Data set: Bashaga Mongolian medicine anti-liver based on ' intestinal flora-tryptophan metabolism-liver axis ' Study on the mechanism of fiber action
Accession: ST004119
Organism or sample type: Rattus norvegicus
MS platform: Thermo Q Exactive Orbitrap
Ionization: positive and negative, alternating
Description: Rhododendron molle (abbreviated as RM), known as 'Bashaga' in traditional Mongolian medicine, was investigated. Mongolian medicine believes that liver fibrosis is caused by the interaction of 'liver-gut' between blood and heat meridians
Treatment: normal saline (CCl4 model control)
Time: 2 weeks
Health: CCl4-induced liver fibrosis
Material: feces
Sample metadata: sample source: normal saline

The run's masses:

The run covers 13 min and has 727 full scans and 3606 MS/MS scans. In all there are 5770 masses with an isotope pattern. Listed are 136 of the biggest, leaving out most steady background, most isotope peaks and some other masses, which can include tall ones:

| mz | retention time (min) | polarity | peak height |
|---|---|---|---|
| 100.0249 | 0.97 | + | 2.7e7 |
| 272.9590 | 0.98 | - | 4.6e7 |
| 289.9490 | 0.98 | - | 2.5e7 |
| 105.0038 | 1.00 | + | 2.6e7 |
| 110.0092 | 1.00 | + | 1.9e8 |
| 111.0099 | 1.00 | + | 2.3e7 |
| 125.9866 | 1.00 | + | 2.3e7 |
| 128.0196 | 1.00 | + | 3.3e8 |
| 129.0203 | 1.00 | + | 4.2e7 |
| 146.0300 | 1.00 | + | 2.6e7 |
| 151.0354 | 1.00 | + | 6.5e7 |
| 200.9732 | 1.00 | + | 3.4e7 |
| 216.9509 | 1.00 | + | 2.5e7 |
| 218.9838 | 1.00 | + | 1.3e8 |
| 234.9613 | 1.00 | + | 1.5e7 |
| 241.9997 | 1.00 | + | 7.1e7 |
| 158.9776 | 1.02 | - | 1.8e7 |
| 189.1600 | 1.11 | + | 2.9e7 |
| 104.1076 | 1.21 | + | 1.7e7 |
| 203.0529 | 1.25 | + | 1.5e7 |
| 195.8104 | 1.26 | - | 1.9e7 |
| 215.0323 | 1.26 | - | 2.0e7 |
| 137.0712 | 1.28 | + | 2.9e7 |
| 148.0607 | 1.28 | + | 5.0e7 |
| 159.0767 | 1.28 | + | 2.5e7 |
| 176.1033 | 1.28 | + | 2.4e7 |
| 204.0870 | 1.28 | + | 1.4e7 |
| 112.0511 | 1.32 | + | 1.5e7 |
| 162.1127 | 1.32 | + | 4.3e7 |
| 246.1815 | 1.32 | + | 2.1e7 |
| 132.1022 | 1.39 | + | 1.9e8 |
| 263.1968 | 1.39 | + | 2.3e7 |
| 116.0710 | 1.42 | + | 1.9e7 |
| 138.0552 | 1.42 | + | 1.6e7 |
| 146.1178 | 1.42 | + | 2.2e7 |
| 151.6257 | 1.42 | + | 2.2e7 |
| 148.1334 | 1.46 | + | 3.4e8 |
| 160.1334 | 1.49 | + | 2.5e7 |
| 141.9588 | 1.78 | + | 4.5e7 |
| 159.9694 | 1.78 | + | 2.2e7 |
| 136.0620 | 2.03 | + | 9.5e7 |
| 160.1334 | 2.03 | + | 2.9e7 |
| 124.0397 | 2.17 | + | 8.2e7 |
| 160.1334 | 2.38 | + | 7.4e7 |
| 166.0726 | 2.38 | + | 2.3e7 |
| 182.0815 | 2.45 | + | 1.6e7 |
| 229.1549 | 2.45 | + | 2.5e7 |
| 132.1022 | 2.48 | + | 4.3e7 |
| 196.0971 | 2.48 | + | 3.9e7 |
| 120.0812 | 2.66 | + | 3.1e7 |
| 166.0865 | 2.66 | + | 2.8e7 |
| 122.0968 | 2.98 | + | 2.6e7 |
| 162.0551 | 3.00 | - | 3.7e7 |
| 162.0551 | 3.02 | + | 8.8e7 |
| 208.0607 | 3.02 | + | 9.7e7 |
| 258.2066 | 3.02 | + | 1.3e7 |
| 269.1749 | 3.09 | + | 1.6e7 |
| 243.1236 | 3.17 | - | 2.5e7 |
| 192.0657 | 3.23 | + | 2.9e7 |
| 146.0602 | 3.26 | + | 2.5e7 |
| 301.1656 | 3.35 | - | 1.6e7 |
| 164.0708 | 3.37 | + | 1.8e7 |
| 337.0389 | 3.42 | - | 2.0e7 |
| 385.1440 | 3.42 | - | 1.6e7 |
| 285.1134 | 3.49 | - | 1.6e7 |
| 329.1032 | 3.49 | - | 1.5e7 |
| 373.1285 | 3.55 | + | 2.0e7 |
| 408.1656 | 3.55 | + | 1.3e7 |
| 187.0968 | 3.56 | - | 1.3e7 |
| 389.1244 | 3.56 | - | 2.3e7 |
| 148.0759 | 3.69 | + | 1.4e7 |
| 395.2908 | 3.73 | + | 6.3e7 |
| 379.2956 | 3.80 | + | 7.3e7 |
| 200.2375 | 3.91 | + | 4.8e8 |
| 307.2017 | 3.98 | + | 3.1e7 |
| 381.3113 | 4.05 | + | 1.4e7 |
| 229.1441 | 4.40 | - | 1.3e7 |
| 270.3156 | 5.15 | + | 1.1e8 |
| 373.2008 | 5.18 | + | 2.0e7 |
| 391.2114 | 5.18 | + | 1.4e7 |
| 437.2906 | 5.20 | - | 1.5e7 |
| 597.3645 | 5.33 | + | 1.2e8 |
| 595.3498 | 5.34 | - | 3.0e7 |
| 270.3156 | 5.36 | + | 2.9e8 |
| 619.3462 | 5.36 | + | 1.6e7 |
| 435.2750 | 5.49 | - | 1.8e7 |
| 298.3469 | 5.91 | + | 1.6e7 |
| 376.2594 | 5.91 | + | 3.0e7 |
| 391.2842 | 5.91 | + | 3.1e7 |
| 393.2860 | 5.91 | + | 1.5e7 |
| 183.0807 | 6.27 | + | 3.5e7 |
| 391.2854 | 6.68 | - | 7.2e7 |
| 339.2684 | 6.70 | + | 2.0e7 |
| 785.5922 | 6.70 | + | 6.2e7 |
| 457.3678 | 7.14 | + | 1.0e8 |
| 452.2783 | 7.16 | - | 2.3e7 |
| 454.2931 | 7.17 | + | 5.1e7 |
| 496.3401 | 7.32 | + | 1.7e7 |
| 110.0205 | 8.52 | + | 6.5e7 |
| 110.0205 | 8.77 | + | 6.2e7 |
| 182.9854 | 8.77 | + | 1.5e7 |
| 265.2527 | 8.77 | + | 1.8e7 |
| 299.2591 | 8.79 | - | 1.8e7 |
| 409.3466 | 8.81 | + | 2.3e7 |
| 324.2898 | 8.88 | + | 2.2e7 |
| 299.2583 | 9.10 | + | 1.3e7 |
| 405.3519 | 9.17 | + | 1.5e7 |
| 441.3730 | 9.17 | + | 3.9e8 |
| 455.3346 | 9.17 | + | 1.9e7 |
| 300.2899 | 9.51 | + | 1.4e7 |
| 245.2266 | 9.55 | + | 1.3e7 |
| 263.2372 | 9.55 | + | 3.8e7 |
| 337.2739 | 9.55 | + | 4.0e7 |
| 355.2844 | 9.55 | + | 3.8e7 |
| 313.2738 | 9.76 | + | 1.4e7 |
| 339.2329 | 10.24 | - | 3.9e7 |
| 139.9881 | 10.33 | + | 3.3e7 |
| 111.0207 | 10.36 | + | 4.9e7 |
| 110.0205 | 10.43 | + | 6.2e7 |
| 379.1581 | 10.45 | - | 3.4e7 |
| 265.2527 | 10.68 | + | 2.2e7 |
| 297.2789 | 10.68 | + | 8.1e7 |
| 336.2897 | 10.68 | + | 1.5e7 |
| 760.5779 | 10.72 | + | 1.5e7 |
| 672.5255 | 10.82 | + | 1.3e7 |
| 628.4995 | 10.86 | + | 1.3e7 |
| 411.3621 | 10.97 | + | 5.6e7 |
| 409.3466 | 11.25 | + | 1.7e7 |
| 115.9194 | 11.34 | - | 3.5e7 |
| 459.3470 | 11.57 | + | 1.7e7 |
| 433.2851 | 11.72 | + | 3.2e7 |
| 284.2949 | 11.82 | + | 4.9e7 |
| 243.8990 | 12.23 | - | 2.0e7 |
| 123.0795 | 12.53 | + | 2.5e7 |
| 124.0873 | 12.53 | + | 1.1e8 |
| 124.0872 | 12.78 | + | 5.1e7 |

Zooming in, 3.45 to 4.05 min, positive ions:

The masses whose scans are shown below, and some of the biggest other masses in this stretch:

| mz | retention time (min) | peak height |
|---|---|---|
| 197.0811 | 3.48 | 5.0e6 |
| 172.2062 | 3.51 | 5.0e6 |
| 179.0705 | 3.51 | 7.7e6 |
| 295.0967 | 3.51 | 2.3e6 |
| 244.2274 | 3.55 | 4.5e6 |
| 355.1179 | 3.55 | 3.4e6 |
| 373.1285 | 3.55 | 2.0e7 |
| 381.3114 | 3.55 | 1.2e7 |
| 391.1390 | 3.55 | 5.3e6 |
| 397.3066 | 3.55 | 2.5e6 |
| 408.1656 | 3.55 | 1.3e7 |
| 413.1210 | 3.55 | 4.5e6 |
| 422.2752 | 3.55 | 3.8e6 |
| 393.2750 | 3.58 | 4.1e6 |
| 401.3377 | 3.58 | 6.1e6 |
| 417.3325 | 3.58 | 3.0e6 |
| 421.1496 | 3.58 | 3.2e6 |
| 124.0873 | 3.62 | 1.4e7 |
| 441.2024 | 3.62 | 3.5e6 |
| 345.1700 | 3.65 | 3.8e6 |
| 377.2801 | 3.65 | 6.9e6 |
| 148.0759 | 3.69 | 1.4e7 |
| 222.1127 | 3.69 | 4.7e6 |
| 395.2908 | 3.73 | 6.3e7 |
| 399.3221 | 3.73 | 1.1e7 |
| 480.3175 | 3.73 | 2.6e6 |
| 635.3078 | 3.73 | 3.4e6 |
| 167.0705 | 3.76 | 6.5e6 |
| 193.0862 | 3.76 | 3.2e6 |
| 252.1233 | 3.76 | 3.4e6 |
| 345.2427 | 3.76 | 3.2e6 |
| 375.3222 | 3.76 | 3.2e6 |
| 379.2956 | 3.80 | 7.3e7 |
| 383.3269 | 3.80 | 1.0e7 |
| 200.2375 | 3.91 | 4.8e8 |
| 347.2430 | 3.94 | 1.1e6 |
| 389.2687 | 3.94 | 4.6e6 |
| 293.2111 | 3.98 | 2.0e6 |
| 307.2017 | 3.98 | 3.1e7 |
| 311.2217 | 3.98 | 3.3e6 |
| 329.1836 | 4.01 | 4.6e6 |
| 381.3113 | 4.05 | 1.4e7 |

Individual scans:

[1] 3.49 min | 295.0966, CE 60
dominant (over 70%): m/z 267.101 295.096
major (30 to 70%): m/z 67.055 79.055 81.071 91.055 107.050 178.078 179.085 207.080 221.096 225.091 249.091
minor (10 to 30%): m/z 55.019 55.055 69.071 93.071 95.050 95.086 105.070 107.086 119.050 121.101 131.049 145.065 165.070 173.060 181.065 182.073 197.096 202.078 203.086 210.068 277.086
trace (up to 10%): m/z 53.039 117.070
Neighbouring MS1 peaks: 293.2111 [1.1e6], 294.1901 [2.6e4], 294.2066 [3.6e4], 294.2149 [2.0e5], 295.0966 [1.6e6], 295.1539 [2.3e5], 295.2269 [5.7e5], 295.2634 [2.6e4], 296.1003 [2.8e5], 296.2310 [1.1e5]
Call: Ion formula C18H15O4+; adduct and structure open.
Peak formulas, by exact mass:
53.039 C4H5+
55.019 C3H3O+
55.055 C4H7+
67.055 C5H7+
79.055 C6H7+
81.071 C6H9+
91.055 C7H7+
93.071 C7H9+
95.050 C6H7O+
105.070 C8H9+
107.050 C7H7O+
117.070 C9H9+
119.050 C8H7O+
131.049 C9H7O+
145.065 C10H9O+
165.070 C13H9+
173.060 C11H9O2+
178.078 C14H10+•
181.065 C13H9O+
182.073 C13H10O+•
197.096 C14H13O+
202.078 C16H10+•
203.086 C16H11+
210.068 C14H10O2+•
295.096 C18H15O4+ precursor

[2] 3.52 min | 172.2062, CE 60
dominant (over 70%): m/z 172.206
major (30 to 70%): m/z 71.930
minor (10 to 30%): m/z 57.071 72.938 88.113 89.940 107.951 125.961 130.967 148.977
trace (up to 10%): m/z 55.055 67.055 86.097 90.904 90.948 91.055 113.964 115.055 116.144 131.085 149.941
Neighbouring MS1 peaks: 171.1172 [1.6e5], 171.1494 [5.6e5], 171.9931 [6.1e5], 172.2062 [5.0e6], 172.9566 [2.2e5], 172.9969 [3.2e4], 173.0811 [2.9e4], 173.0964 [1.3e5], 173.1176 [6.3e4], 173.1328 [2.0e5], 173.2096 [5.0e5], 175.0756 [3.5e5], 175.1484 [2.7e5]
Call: Tentative composition C11H26N+.

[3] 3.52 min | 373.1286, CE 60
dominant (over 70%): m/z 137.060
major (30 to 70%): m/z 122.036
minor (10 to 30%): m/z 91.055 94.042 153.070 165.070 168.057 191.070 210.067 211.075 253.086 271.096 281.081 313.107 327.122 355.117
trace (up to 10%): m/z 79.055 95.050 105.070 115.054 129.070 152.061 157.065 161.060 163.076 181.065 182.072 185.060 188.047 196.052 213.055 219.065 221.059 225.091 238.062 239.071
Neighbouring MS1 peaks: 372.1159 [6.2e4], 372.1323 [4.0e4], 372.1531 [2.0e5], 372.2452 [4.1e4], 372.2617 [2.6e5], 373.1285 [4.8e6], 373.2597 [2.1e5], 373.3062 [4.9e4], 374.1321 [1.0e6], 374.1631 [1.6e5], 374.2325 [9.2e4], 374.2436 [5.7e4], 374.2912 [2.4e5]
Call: Tentative composition C20H21O7+.
Peak formulas, by exact mass:
79.055 C6H7+
91.055 C7H7+
94.042 C6H6O+•
95.050 C6H7O+
105.070 C8H9+
115.054 C9H7+
122.036 C7H6O2+•
129.070 C10H9+
137.060 C8H9O2+
153.070 C12H9+
157.065 C11H9O+
161.060 C10H9O2+
163.076 C10H11O2+
165.070 C13H9+
168.057 C12H8O+•
181.065 C13H9O+
191.070 C11H11O3+
213.055 C13H9O3+
239.071 C15H11O3+
281.081 C17H13O4+

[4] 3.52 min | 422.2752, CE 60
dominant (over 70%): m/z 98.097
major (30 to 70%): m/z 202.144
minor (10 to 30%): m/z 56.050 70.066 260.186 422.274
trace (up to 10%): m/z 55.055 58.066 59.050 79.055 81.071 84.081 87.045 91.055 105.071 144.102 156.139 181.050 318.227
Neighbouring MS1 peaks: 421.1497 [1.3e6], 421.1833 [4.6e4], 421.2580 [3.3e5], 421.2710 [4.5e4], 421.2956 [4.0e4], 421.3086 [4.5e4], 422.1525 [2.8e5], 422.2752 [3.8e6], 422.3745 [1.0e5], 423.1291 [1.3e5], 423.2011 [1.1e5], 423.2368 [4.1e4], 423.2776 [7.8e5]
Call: Low-mass fragments fit 156.139 C9H18NO+, 144.102 C7H14NO2+, 98.097 C6H12N+, 87.045 C4H7O2+, 81.071 C6H9+, 79.055 C6H7+, 70.066 C4H8N+, 59.050 C3H7O+, 58.066 C3H8N+.

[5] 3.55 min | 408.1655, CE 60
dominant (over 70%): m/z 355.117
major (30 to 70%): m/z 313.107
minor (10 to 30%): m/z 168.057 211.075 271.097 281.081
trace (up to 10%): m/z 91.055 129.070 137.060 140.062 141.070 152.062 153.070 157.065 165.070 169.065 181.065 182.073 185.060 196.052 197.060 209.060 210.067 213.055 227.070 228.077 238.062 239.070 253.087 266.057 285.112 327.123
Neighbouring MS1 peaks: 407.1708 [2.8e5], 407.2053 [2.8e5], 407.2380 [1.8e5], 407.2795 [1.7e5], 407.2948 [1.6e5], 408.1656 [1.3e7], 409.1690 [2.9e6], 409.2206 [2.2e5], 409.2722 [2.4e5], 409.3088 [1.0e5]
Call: Likely formula C20H22O8 ([M+NH4]+, ion C20H26NO8+).

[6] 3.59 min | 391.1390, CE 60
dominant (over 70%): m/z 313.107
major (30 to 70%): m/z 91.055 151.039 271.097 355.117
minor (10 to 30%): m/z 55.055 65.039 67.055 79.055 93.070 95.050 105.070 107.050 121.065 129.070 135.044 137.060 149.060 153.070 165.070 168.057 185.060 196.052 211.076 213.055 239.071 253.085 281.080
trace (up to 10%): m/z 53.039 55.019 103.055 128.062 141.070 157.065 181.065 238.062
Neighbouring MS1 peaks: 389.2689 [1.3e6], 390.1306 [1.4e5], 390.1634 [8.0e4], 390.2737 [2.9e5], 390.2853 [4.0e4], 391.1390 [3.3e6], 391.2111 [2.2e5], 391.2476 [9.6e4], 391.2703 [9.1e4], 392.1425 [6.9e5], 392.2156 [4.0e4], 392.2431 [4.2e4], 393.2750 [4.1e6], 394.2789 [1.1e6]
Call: Comes out with scan 5, and together they fit one molecule, C20H22O8, as [M+NH4]+ there and [M+H]+ here. The ion is then C20H23O8+.
Peak formulas, by exact mass:
53.039 C4H5+
55.019 C3H3O+
55.055 C4H7+
65.039 C5H5+
67.055 C5H7+
79.055 C6H7+
91.055 C7H7+
93.070 C7H9+
95.050 C6H7O+
103.055 C8H7+
105.070 C8H9+
107.050 C7H7O+
121.065 C8H9O+
129.070 C10H9+
135.044 C8H7O2+
137.060 C8H9O2+
141.070 C11H9+
149.060 C9H9O2+
151.039 C8H7O3+
153.070 C12H9+
157.065 C11H9O+
165.070 C13H9+
168.057 C12H8O+•
181.065 C13H9O+
185.060 C12H9O2+
196.052 C13H8O2+•
211.076 C14H11O2+
239.071 C15H11O3+

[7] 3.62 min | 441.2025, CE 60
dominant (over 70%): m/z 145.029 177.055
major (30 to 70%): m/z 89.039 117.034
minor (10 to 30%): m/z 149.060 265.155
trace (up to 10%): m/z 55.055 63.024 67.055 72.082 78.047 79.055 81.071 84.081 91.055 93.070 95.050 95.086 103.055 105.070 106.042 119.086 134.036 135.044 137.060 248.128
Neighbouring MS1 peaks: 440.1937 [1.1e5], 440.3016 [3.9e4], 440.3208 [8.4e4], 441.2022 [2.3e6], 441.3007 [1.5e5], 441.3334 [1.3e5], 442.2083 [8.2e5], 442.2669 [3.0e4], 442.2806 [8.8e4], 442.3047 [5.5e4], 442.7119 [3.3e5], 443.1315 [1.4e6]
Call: Likely Diferuloyl putrescine, COc1cc(C=CC(=O)NCCCCNC(=O)C=Cc2ccc(O)c(OC)c2)ccc1O (C24H28N2O6, [M+H]+).
Structure candidates for C24H28N2O6 [M+H]+, most likely first:
Diferuloyl putrescine, COc1cc(C=CC(=O)NCCCCNC(=O)C=Cc2ccc(O)c(OC)c2)ccc1O 0.83
none of these 0.17
Peak formulas, by exact mass:
72.082 C4H10N+
89.039 C7H5+
91.055 C7H7+ benzyl/tropylium
117.034 C8H5O+
135.044 C8H7O2+
145.029 C9H5O2+
149.060 C9H9O2+
177.055 C10H9O3+ feruloyl acylium

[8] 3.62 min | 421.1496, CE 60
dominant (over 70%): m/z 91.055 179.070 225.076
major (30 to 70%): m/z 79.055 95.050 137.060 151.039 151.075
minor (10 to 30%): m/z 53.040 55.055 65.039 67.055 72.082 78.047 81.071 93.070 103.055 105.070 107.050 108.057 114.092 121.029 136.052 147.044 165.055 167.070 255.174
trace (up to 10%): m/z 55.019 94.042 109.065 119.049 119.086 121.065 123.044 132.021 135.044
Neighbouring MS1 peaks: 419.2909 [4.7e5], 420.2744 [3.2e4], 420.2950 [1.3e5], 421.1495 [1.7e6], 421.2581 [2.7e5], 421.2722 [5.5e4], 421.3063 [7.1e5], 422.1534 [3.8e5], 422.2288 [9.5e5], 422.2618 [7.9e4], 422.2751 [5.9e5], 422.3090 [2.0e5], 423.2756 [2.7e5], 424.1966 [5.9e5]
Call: Tentative composition C21H25O9+.
Peak formulas, by exact mass:
53.040 C4H5+
55.019 C3H3O+
55.055 C4H7+
65.039 C5H5+
67.055 C5H7+
78.047 C6H6+•
79.055 C6H7+
81.071 C6H9+
91.055 C7H7+
93.070 C7H9+
95.050 C6H7O+
103.055 C8H7+
105.070 C8H9+
107.050 C7H7O+
108.057 C7H8O+•
109.065 C7H9O+
119.049 C8H7O+
119.086 C9H11+
121.029 C7H5O2+
121.065 C8H9O+
123.044 C7H7O2+
135.044 C8H7O2+
136.052 C8H8O2+•
137.060 C8H9O2+
147.044 C9H7O2+
151.039 C8H7O3+
151.075 C9H11O2+
165.055 C9H9O3+
167.070 C9H11O3+
179.070 C10H11O3+

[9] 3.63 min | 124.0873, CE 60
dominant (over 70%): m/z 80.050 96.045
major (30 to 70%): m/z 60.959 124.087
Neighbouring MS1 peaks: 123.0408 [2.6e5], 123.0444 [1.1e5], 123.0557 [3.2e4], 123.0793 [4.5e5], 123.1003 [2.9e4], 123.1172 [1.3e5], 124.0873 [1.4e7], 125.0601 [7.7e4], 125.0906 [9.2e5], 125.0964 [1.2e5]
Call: Ion formula C6H10N3+; adduct and structure open. A better scan would help confirm this.

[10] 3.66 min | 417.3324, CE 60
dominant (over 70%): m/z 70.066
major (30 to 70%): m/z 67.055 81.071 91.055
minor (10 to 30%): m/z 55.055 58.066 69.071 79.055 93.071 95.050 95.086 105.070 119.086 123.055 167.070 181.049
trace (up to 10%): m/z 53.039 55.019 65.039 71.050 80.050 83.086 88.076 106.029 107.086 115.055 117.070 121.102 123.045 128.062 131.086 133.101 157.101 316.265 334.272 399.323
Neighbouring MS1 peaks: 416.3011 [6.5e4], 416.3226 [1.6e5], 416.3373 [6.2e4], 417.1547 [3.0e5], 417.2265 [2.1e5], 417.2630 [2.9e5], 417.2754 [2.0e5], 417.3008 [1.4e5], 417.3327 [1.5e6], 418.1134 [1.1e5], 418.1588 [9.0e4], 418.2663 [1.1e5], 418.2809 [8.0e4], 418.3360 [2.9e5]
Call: Tentative composition C22H45N2O5+. Another ion of the same compound would help confirm this.
Peak formulas, by exact mass:
53.039 C4H5+
55.055 C4H7+
58.066 C3H8N+
67.055 C5H7+
69.071 C5H9+
70.066 C4H8N+
79.055 C6H7+
81.071 C6H9+
88.076 C4H10NO+
91.055 C7H7+
93.071 C7H9+
95.050 C6H7O+
95.086 C7H11+
105.070 C8H9+
107.086 C8H11+
115.055 C9H7+
117.070 C9H9+
119.086 C9H11+
121.102 C9H13+
123.045 C7H7O2+
123.055 C6H7N2O+
131.086 C10H11+
133.101 C10H13+
167.070 C9H11O3+
399.323 C22H43N2O4+

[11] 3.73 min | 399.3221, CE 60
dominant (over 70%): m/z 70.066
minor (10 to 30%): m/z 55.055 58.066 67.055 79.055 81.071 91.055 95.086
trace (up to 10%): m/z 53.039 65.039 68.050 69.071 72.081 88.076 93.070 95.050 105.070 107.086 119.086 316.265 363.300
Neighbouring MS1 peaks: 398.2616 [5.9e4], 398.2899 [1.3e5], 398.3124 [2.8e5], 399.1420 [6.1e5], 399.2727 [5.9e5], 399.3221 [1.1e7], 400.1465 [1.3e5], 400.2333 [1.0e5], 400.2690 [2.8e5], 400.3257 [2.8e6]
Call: Likely formula C22H42N2O4 ([M+H]+, ion C22H43N2O4+).
Peak formulas, by exact mass:
55.055 C4H7+
58.066 C3H8N+
67.055 C5H7+
70.066 C4H8N+
79.055 C6H7+
81.071 C6H9+
88.076 C4H10NO+
91.055 C7H7+
93.070 C7H9+
95.050 C6H7O+
95.086 C7H11+
105.070 C8H9+

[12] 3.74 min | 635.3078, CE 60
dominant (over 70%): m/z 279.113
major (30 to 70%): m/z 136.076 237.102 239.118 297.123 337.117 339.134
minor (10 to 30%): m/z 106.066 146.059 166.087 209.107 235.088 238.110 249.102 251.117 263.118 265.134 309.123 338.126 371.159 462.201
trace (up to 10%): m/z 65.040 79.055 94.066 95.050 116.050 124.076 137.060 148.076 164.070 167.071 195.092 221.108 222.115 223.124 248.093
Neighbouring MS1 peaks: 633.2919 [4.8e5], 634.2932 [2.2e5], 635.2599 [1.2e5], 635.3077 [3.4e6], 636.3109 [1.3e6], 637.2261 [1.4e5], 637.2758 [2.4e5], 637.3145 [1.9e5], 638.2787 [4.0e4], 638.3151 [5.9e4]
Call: Low-mass fragments fit 167.071 C9H11O3+, 116.050 C8H6N+, 106.066 C7H8N+, 95.050 C6H7O+, 94.066 C6H8N+, 79.055 C6H7+.

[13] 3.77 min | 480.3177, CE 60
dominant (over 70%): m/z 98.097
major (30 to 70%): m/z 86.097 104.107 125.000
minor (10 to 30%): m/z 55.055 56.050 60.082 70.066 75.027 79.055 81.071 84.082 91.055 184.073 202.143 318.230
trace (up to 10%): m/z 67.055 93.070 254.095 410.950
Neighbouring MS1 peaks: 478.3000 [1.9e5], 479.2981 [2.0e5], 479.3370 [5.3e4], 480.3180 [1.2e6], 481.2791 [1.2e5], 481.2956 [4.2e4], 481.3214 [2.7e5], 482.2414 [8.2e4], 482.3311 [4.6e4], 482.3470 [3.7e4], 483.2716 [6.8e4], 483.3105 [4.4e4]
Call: Low-mass fragments fit 104.107 C5H14NO+, 98.097 C6H12N+, 93.070 C7H9+, 91.055 C7H7+, 86.097 C5H12N+, 81.071 C6H9+, 79.055 C6H7+, 70.066 C4H8N+, 67.055 C5H7+, 60.082 C3H10N+. Often a marker: 104.107 (choline), 70.066 (proline immonium); isomers are possible.

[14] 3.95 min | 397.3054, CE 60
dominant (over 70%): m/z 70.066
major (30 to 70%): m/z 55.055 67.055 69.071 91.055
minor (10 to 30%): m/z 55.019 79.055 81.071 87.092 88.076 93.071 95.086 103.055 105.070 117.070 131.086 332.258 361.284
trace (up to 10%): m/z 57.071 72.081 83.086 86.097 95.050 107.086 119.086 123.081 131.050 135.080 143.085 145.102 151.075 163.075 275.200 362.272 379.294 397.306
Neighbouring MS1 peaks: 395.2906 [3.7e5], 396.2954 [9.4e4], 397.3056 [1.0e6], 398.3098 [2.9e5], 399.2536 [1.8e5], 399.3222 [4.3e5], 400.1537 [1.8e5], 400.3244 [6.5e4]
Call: Tentative composition C22H41N2O4+.
Peak formulas, by exact mass:
55.019 C3H3O+
55.055 C4H7+
57.071 C4H9+
67.055 C5H7+
69.071 C5H9+
70.066 C4H8N+
72.081 C4H10N+
79.055 C6H7+
81.071 C6H9+
83.086 C6H11+
86.097 C5H12N+
87.092 C4H11N2+
88.076 C4H10NO+
91.055 C7H7+
93.071 C7H9+
95.050 C6H7O+
95.086 C7H11+
103.055 C8H7+
105.070 C8H9+
107.086 C8H11+
117.070 C9H9+
119.086 C9H11+
123.081 C8H11O+
131.050 C9H7O+
131.086 C10H11+
135.080 C9H11O+
143.085 C11H11+
145.102 C11H13+
151.075 C9H11O2+
362.272 C22H36NO3+
397.306 C22H41N2O4+ precursor

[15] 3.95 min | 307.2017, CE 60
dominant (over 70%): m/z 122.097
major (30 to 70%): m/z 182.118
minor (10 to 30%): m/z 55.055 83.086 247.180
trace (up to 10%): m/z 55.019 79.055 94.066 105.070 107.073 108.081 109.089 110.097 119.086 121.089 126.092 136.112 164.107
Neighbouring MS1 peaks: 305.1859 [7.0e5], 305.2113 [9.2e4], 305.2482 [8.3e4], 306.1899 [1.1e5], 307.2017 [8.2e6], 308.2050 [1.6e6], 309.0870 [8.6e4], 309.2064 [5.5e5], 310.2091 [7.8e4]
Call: Tentative composition C17H27N2O3+.
Peak formulas, by exact mass:
55.019 C3H3O+
55.055 C4H7+
83.086 C6H11+
105.070 C8H9+
108.081 C7H10N+
122.097 C8H12N+
126.092 C7H12NO+
136.112 C9H14N+
164.107 C10H14NO+
182.118 C10H16NO2+

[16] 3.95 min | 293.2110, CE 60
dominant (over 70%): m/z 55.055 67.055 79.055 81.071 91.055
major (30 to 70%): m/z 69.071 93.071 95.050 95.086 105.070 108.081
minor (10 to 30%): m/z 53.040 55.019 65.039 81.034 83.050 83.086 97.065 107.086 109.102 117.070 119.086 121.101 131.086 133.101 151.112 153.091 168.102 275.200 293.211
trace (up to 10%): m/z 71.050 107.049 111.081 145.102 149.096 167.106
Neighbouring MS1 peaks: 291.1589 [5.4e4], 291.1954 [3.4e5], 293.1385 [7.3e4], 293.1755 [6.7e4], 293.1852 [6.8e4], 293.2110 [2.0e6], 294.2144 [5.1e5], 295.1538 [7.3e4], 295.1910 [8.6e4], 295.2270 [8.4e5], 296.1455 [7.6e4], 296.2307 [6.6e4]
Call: Likely formula C18H28O3 ([M+H]+, ion C18H29O3+).
Peak formulas, by exact mass:
53.040 C4H5+
55.019 C3H3O+
55.055 C4H7+
65.039 C5H5+
67.055 C5H7+
69.071 C5H9+
71.050 C4H7O+
79.055 C6H7+
81.034 C5H5O+
81.071 C6H9+
83.050 C5H7O+
83.086 C6H11+
91.055 C7H7+
93.071 C7H9+
95.050 C6H7O+
95.086 C7H11+
97.065 C6H9O+
105.070 C8H9+
107.049 C7H7O+
107.086 C8H11+
109.102 C8H13+
111.081 C7H11O+
117.070 C9H9+
119.086 C9H11+
121.101 C9H13+
131.086 C10H11+
133.101 C10H13+
145.102 C11H13+
149.096 C10H13O+
151.112 C10H15O+
153.091 C9H13O2+
293.211 C18H29O3+ precursor

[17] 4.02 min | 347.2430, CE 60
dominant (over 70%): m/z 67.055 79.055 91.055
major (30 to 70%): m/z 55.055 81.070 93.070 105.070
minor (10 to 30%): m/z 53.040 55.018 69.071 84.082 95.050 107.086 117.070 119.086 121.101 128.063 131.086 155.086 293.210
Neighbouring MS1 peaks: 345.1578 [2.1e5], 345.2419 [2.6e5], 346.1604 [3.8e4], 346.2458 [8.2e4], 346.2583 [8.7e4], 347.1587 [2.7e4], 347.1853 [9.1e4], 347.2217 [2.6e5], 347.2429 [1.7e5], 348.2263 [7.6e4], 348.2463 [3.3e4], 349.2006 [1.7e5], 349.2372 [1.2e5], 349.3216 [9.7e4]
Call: Low-mass fragments fit 131.086 C10H11+, 119.086 C9H11+, 117.070 C9H9+, 107.086 C8H11+, 105.070 C8H9+, 95.050 C6H7O+, 93.070 C7H9+, 91.055 C7H7+, 84.082 C5H10N+, 81.070 C6H9+, 79.055 C6H7+, 67.055 C5H7+, 55.018 C3H3O+. Often a marker: 91.055 (benzyl or tropylium), 84.082 (lysine or pipecolate immonium); isomers are possible. The spectrum may be mixed.

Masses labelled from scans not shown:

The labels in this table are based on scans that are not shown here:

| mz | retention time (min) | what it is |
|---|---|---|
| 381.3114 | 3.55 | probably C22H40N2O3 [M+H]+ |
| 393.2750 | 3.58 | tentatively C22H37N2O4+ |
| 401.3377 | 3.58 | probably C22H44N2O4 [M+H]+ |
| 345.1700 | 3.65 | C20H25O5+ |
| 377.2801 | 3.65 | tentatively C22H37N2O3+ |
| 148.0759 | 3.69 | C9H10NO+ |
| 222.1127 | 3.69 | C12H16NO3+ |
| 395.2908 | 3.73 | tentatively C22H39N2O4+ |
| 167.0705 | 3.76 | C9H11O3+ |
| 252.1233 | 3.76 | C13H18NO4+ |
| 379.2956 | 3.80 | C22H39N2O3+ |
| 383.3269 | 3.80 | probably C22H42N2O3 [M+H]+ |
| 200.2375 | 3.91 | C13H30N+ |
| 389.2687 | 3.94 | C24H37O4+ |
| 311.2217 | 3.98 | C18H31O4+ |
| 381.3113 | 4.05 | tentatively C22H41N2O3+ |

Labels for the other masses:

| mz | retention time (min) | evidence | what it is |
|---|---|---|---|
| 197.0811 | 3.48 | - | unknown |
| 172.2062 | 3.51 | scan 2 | tentatively C11H26N+ |
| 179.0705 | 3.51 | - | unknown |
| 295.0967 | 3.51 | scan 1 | C18H15O4+ |
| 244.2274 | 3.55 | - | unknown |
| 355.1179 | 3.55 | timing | probably [M+H-2H2O]+ of the molecule that gives 408.1656 (C20H22O8) |
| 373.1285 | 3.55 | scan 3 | tentatively C20H21O7+ |
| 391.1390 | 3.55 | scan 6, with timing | probably [M+H]+ of the molecule that gives 408.1656 (C20H22O8) |
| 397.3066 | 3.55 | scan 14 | tentatively C22H41N2O4+ |
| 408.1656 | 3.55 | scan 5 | probably C20H22O8 [M+NH4]+ |
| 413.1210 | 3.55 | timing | probably [M+Na]+ of the molecule that gives 408.1656 (C20H22O8) |
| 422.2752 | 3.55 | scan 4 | unknown |
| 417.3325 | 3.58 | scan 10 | tentatively C22H45N2O5+ |
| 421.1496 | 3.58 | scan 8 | tentatively C21H25O9+ |
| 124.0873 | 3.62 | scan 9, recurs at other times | probably C6H10N3+ (perhaps background, or a peak's tail) |
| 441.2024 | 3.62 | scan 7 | likely Diferuloyl putrescine, C24H28N2O6 [M+H]+ |
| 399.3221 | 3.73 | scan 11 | probably C22H42N2O4 [M+H]+ |
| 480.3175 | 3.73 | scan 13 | unknown |
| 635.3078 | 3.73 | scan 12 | unknown |
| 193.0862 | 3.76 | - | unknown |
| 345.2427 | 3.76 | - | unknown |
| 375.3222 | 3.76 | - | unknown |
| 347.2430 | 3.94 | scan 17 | unknown |
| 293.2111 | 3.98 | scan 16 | probably C18H28O3 [M+H]+ |
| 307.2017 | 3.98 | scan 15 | tentatively C17H27N2O3+ |
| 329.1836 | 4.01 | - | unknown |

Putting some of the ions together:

- At 3.55 min, 4 masses probably come from one molecule, C20H22O8: 408.1656 [M+NH4]+, 391.1390 [M+H]+, 413.1210 [M+Na]+ and 355.1179 [M+H-2H2O]+.